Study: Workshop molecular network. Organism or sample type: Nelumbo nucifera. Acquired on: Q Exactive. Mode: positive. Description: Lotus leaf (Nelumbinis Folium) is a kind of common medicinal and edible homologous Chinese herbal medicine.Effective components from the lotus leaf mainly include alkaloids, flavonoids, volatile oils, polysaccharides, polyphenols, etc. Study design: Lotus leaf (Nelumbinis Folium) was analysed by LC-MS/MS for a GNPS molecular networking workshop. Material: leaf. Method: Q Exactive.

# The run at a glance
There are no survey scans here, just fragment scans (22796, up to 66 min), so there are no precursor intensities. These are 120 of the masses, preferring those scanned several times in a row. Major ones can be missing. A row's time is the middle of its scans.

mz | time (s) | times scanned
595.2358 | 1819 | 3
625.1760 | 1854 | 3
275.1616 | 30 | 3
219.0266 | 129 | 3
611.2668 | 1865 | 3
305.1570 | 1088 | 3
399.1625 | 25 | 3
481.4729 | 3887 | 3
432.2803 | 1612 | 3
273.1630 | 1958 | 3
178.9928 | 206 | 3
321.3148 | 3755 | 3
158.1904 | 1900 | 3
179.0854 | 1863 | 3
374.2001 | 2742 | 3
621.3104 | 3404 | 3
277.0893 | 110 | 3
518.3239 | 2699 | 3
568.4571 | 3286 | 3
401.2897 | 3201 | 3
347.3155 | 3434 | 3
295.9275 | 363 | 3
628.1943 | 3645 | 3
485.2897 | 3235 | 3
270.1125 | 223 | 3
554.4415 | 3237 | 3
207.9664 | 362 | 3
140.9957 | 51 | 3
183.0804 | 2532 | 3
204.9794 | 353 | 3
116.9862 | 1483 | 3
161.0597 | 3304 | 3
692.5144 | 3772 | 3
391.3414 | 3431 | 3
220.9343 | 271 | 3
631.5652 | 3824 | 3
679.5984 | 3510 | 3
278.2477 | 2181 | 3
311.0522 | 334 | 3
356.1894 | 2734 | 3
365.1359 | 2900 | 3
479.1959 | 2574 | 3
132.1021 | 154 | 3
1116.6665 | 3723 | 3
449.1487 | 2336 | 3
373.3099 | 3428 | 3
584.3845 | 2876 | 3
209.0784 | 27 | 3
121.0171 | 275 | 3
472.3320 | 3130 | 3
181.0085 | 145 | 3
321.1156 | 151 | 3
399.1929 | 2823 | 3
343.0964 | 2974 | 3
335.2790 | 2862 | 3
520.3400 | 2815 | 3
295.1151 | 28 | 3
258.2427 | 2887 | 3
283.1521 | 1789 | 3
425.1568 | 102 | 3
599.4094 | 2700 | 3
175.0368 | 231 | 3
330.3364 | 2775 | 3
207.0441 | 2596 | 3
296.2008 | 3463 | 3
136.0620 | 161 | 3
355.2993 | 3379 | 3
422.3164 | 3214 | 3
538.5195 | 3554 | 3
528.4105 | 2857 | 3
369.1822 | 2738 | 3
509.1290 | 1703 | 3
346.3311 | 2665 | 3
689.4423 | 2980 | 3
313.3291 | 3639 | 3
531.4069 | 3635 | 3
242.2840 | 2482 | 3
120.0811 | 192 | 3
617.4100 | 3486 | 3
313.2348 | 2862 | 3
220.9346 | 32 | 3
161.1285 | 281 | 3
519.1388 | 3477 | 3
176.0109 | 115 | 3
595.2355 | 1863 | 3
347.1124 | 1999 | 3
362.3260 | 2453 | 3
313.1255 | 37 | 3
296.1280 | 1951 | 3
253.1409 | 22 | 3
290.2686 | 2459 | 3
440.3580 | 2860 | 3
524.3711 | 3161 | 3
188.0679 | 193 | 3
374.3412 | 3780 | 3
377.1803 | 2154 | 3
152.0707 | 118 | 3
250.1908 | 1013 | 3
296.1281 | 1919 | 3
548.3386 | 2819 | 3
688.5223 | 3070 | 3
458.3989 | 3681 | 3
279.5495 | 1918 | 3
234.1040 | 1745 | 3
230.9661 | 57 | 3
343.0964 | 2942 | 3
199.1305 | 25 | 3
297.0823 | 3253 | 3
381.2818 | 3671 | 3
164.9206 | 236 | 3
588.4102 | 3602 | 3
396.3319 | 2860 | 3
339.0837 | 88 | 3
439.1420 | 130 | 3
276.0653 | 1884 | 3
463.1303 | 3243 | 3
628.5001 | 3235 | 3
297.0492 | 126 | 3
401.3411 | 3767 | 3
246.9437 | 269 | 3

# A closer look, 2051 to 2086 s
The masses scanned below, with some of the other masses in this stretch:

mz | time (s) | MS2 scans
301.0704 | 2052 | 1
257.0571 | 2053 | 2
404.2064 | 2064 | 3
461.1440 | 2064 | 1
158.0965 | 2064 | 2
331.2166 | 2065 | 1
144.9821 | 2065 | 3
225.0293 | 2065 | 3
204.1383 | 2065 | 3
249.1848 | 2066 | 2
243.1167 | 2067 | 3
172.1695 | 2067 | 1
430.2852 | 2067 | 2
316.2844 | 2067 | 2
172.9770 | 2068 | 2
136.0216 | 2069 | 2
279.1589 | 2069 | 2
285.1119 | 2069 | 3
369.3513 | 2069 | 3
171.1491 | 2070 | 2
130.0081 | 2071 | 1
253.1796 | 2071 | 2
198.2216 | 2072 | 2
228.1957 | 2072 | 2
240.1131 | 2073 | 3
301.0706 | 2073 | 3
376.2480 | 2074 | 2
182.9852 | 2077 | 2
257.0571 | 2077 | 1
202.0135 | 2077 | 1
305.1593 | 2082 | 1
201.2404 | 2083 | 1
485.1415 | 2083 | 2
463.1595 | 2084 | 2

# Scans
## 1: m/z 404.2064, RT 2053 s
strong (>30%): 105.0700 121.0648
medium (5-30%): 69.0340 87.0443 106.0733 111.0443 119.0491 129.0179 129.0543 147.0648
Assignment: Ion C22H30NO6+, likely [M+NH4]+ of C22H26O6; structure open.
Peak assignments: 147.0648 C6H11O4+; 129.0543 C6H9O3+; 129.0179 C5H5O4+; 121.0648 C8H9O+; 119.0491 C8H7O+; 111.0443 C6H7O2+; 105.0700 C8H9+; 87.0443 C4H7O2+; 69.0340 C4H5O+
Ranked candidates for C22H26O6 [M+NH4]+: Cc1ccc(C2OC3COC(c4ccc(C)cc4)OC3C(C(O)CO)O2)cc1 (0.47); Cc1ccc(C2OCC(C(O)C(O)C3COC(c4ccc(C)cc4)O3)O2)cc1 (0.09); Cc1ccccc1C1OC2COC(c3ccccc3C)OC2C(C(O)CO)O1 (0.04); Cc1ccc(C2OCC(C3OC(c4ccc(C)cc4)OC3C(O)CO)O2)cc1 (0.03); something else (0.37)

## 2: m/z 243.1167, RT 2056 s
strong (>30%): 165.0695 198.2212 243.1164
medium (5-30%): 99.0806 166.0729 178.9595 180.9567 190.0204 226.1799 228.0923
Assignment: Ion formula probably C19H15+.

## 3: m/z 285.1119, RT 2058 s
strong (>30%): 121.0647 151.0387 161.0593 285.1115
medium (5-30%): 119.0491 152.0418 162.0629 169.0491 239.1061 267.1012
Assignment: Ion C17H17O4+, likely [M+H]+ of C17H16O4; structure open.
Peak assignments: 285.1115 C17H17O4+ (precursor); 267.1012 C17H15O3+ (loss of H2O); 239.1061 C16H15O2+ (loss of CH2O2); 169.0491 C8H9O4+; 161.0593 C10H9O2+; 151.0387 C8H7O3+; 121.0647 C8H9O+; 119.0491 C8H7O+

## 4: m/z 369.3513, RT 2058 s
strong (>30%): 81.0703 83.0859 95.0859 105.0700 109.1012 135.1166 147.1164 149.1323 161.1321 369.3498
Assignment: [M+H-2H2O]+ of C27H48O2; a weak lead is 5-beta-cholestan-3-beta,6-beta-diol, CC(C)CCCC(C)C1CCC2C3CC(O)C4CC(O)CCC4(C)C3CCC12C or something close to it. Class: Steroids and steroid derivatives.
Peak assignments: 369.3498 C27H45+ (precursor); 161.1321 C12H17+; 149.1323 C11H17+; 147.1164 C11H15+; 135.1166 C10H15+; 109.1012 C8H13+; 105.0700 C8H9+; 95.0859 C7H11+; 83.0859 C6H11+; 81.0703 C6H9+

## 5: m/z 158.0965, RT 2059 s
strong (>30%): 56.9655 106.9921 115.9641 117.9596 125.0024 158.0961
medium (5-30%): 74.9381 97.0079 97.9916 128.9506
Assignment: No confident formula. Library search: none.

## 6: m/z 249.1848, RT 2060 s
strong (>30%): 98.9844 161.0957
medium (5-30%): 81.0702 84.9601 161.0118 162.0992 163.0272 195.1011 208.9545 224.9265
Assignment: Ion C16H25O2+, likely [M+H]+ of C16H24O2; structure open. Some main peaks are unassigned, so the spectrum may be mixed.

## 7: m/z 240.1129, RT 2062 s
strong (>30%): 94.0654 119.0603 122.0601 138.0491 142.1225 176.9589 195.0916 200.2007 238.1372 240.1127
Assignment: Ion C14H14N3O+, likely [M+H]+ of C14H13N3O; structure open.

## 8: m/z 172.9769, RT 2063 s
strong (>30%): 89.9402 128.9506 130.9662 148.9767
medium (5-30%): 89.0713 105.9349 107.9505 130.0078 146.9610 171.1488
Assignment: Reads as inorganic or metal-containing ion.

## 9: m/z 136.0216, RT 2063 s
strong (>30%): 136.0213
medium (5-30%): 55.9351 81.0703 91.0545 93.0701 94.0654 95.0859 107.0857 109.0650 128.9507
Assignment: Ion formula probably C7H6NS+. The call may need more than this one scan.

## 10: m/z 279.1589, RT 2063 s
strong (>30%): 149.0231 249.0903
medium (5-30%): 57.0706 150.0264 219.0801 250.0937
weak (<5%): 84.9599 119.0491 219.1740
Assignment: Ion C16H23O4+, likely [M+H]+ of C16H22O4; structure open.
Peak assignments: 149.0231 C8H5O3+; 119.0491 C8H7O+; 57.0706 C4H9+

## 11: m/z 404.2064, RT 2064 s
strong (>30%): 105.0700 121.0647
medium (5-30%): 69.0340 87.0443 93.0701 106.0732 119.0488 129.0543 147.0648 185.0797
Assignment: Ion C22H30NO6+, likely [M+NH4]+ of C22H26O6; structure open.
Peak assignments: 147.0648 C6H11O4+; 129.0543 C6H9O3+; 121.0647 C8H9O+; 119.0488 C8H7O+; 105.0700 C8H9+; 93.0701 C7H9+; 87.0443 C4H7O2+; 69.0340 C4H5O+
Ranked candidates for C22H26O6 [M+NH4]+: Cc1ccc(C2OC3COC(c4ccc(C)cc4)OC3C(C(O)CO)O2)cc1 (0.47); Cc1ccc(C2OCC(C(O)C(O)C3COC(c4ccc(C)cc4)O3)O2)cc1 (0.09); Cc1ccccc1C1OC2COC(c3ccccc3C)OC2C(C(O)CO)O1 (0.04); Cc1ccc(C2OCC(C3OC(c4ccc(C)cc4)OC3C(O)CO)O2)cc1 (0.03); something else (0.37)

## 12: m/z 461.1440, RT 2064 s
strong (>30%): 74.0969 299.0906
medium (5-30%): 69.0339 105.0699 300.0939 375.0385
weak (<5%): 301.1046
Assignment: Ion C23H25O10+, likely [M+H]+ of C23H24O10; structure open.

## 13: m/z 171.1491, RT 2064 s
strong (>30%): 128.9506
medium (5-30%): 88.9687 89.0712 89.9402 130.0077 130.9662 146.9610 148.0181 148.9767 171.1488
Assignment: Ion formula probably C9H19N2O+. This scan alone may not settle the call. Some main peaks are unassigned, so the spectrum may be mixed.

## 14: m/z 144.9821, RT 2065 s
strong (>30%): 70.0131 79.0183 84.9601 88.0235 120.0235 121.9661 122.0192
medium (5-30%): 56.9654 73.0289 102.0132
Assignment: Mass differences fit C2H4O2 to 84.9601. No confident formula. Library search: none.

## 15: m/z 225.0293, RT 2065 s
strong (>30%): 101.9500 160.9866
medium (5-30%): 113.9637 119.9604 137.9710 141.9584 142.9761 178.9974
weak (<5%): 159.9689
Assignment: Reads as inorganic or metal-containing ion.

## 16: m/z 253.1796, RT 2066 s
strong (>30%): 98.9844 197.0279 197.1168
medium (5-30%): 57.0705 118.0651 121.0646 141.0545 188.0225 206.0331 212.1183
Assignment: Ion formula probably C15H25O3+. Some main peaks are unassigned, so the spectrum may be mixed.

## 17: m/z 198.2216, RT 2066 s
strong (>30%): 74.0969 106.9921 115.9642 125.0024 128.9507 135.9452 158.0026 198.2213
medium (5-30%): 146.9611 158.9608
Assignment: Ion formula probably C13H28N+. The call may need more than this one scan. Some main peaks are unassigned, so the spectrum may be mixed.

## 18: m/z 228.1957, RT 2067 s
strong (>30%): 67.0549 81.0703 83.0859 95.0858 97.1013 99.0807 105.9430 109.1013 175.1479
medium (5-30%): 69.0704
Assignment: The ion is C13H26NO2+.
Peak assignments: 175.1479 C13H19+ (loss of 2 H2O + NH3); 109.1013 C8H13+; 99.0807 C6H11O+; 97.1013 C7H13+; 95.0858 C7H11+; 83.0859 C6H11+; 81.0703 C6H9+; 69.0704 C5H9+; 67.0549 C5H7+

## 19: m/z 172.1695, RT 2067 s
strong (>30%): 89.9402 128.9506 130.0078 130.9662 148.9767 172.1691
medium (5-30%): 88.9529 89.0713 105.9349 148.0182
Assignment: Ion formula probably C10H22NO+. Some main peaks are unassigned, so the spectrum may be mixed.

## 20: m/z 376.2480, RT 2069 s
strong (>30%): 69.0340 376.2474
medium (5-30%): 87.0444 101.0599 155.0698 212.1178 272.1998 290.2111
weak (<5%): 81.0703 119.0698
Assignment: Ion formula probably C22H34NO4+.
Peak assignments: 376.2474 C22H34NO4+ (precursor); 290.2111 C18H28NO2+ (loss of C4H6O2); 155.0698 C8H11O3+; 119.0698 C5H11O3+; 101.0599 C5H9O2+; 87.0444 C4H7O2+; 81.0703 C6H9+; 69.0340 C4H5O+

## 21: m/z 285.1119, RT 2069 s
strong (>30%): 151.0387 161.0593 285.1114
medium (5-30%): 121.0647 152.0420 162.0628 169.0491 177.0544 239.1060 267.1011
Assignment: Ion C17H17O4+, likely [M+H]+ of C17H16O4; structure open.
Peak assignments: 285.1114 C17H17O4+ (precursor); 267.1011 C17H15O3+ (loss of H2O); 239.1060 C16H15O2+ (loss of CH2O2); 177.0544 C10H9O3+; 169.0491 C8H9O4+; 161.0593 C10H9O2+; 151.0387 C8H7O3+; 121.0647 C8H9O+

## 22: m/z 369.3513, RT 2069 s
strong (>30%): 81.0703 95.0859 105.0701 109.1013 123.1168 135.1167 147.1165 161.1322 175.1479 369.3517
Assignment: The ion is C27H45+. Class: Steroids and steroid derivatives.
Peak assignments: 369.3517 C27H45+ (precursor); 175.1479 C13H19+; 161.1322 C12H17+; 147.1165 C11H15+; 135.1167 C10H15+; 123.1168 C9H15+; 109.1013 C8H13+; 105.0701 C8H9+; 95.0859 C7H11+; 81.0703 C6H9+

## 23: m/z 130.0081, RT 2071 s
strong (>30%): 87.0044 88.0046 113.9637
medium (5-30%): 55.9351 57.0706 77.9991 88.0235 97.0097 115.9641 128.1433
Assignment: No confident formula. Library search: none.

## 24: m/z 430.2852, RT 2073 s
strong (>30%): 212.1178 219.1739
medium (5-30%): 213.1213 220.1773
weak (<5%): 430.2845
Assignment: Ion formula probably C28H36N3O+.
Peak assignments: 430.2845 C28H36N3O+ (precursor); 219.1739 C15H23O+; 212.1178 C13H14N3+
Ranked candidates for C28H35N3O [M+H]+: CC(C)(C)c1cc(CNC(=Nc2ccccc2)Nc2ccccc2)cc(C(C)(C)C)c1O (in silico) (0.13); something else (0.87)

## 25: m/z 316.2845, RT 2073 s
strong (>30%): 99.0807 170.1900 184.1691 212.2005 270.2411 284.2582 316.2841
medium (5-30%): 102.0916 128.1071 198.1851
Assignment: The ion is C18H38NO3+.
Peak assignments: 316.2841 C18H38NO3+ (precursor); 284.2582 C17H34NO2+ (loss of CH4O); 212.2005 C13H26NO+; 198.1851 C12H24NO+; 184.1691 C11H22NO+; 170.1900 C11H24N+; 128.1071 C7H14NO+; 102.0916 C5H12NO+; 99.0807 C6H11O+

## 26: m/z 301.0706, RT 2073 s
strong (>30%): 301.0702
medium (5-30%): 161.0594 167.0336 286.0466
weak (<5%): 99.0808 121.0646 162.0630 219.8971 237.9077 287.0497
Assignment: The ion is C16H13O6+.
Peak assignments: 301.0702 C16H13O6+ (precursor); 286.0466 C15H10O6+•; 167.0336 C8H7O4+; 161.0594 C10H9O2+; 121.0646 C8H9O+

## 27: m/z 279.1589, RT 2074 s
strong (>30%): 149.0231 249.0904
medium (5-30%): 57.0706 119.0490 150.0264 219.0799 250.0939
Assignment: Ion C16H23O4+, likely [M+H]+ of C16H22O4; structure open. Class: Benzene and substituted derivatives.
Peak assignments: 149.0231 C8H5O3+; 119.0490 C8H7O+; 57.0706 C4H9+

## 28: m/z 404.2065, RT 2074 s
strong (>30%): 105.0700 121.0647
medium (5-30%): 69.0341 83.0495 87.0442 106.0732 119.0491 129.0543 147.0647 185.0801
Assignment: Ion C22H30NO6+, likely [M+NH4]+ of C22H26O6; structure open.
Peak assignments: 185.0801 C9H13O4+; 147.0647 C6H11O4+; 129.0543 C6H9O3+; 121.0647 C8H9O+; 119.0491 C8H7O+; 105.0700 C8H9+; 87.0442 C4H7O2+; 83.0495 C5H7O+; 69.0341 C4H5O+
Ranked candidates for C22H26O6 [M+NH4]+: Cc1ccc(C2OC3COC(c4ccc(C)cc4)OC3C(C(O)CO)O2)cc1 (0.47); Cc1ccc(C2OCC(C(O)C(O)C3COC(c4ccc(C)cc4)O3)O2)cc1 (0.09); Cc1ccccc1C1OC2COC(c3ccccc3C)OC2C(C(O)CO)O1 (0.04); Cc1ccc(C2OCC(C3OC(c4ccc(C)cc4)OC3C(O)CO)O2)cc1 (0.03); something else (0.37)

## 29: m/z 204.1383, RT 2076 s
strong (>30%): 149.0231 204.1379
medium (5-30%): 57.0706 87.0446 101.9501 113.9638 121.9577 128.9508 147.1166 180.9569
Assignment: Ion formula probably C13H18NO+. The call may need more than this one scan. Some main peaks are unassigned, so the spectrum may be mixed.

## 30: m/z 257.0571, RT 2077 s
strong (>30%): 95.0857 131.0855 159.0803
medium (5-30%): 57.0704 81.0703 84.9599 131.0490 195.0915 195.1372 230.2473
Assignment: Mass differences fit H3PO4 to 159.0803. Small ions: 159.0803 C11H11O+, 131.0855 C10H11+, 95.0857 C7H11+, 81.0703 C6H9+, 57.0704 C4H9+. No confident formula. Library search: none.

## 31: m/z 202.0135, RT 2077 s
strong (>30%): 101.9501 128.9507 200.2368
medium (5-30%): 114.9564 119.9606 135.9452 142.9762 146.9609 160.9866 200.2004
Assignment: Reads as inorganic or metal-containing ion.

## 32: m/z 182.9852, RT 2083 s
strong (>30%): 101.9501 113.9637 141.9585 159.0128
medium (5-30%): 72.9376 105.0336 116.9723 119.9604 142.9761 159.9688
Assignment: Reads as inorganic or metal-containing ion.

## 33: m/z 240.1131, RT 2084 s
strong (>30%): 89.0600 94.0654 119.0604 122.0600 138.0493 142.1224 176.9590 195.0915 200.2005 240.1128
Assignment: Ion C14H14N3O+, likely [M+H]+ of C14H13N3O; structure open.

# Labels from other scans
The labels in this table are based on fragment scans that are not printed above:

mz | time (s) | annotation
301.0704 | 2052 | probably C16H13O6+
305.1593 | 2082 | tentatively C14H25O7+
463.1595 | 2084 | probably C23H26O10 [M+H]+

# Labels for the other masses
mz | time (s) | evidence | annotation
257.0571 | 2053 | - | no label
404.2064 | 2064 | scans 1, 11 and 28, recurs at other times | probably C22H26O6 [M+NH4]+ (perhaps background, or a peak's tail)
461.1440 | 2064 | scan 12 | probably C23H24O10 [M+H]+
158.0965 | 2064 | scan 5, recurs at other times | no label (perhaps background, or a peak's tail)
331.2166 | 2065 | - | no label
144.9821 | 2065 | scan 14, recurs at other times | no label (perhaps background, or a peak's tail)
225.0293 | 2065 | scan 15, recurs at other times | probably an inorganic or metal-containing ion (perhaps background, or a peak's tail)
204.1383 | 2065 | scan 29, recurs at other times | tentatively C13H18NO+ (the spectrum may be mixed) (perhaps background, or a peak's tail)
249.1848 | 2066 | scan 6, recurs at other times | probably C16H24O2 [M+H]+ (the spectrum may be mixed) (perhaps background, or a peak's tail)
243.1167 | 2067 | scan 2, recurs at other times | tentatively C19H15+ (perhaps background, or a peak's tail)
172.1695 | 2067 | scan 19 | tentatively C10H22NO+ (the spectrum may be mixed)
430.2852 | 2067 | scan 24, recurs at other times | tentatively C28H36N3O+ (perhaps background, or a peak's tail)
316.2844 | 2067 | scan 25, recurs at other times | C18H38NO3+ (perhaps background, or a peak's tail)
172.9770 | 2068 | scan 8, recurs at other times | probably an inorganic or metal-containing ion (perhaps background, or a peak's tail)
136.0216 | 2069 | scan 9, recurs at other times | tentatively C7H6NS+ (perhaps background, or a peak's tail)
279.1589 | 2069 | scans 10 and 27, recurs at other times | probably C16H22O4 [M+H]+ (perhaps background, or a peak's tail)
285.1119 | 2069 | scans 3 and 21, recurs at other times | probably C17H16O4 [M+H]+ (perhaps background, or a peak's tail)
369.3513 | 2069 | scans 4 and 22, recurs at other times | tentatively 5-beta-cholestan-3-beta,6-beta-diol or an isomer, C27H48O2 [M+H-2H2O]+ (perhaps background, or a peak's tail)
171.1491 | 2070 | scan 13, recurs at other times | tentatively C9H19N2O+ (the spectrum may be mixed) (perhaps background, or a peak's tail)
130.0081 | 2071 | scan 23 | no label
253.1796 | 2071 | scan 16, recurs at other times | tentatively C15H25O3+ (the spectrum may be mixed) (perhaps background, or a peak's tail)
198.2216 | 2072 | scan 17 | tentatively C13H28N+ (the spectrum may be mixed)
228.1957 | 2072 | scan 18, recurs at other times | C13H26NO2+ (perhaps background, or a peak's tail)
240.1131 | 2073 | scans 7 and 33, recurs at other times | probably C14H13N3O [M+H]+ (perhaps background, or a peak's tail)
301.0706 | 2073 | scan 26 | C16H13O6+
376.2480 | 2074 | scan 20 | tentatively C22H34NO4+
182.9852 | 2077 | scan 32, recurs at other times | probably an inorganic or metal-containing ion (perhaps background, or a peak's tail)
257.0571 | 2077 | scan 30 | no label
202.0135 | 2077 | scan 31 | probably an inorganic or metal-containing ion
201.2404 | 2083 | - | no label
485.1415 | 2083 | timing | probably [M+Na]+ of the molecule that gives 463.1595 (C23H26O10)

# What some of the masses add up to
- At 2084 s, 2 masses probably come from one molecule, C23H26O10: 463.1595 [M+H]+ and 485.1415 [M+Na]+.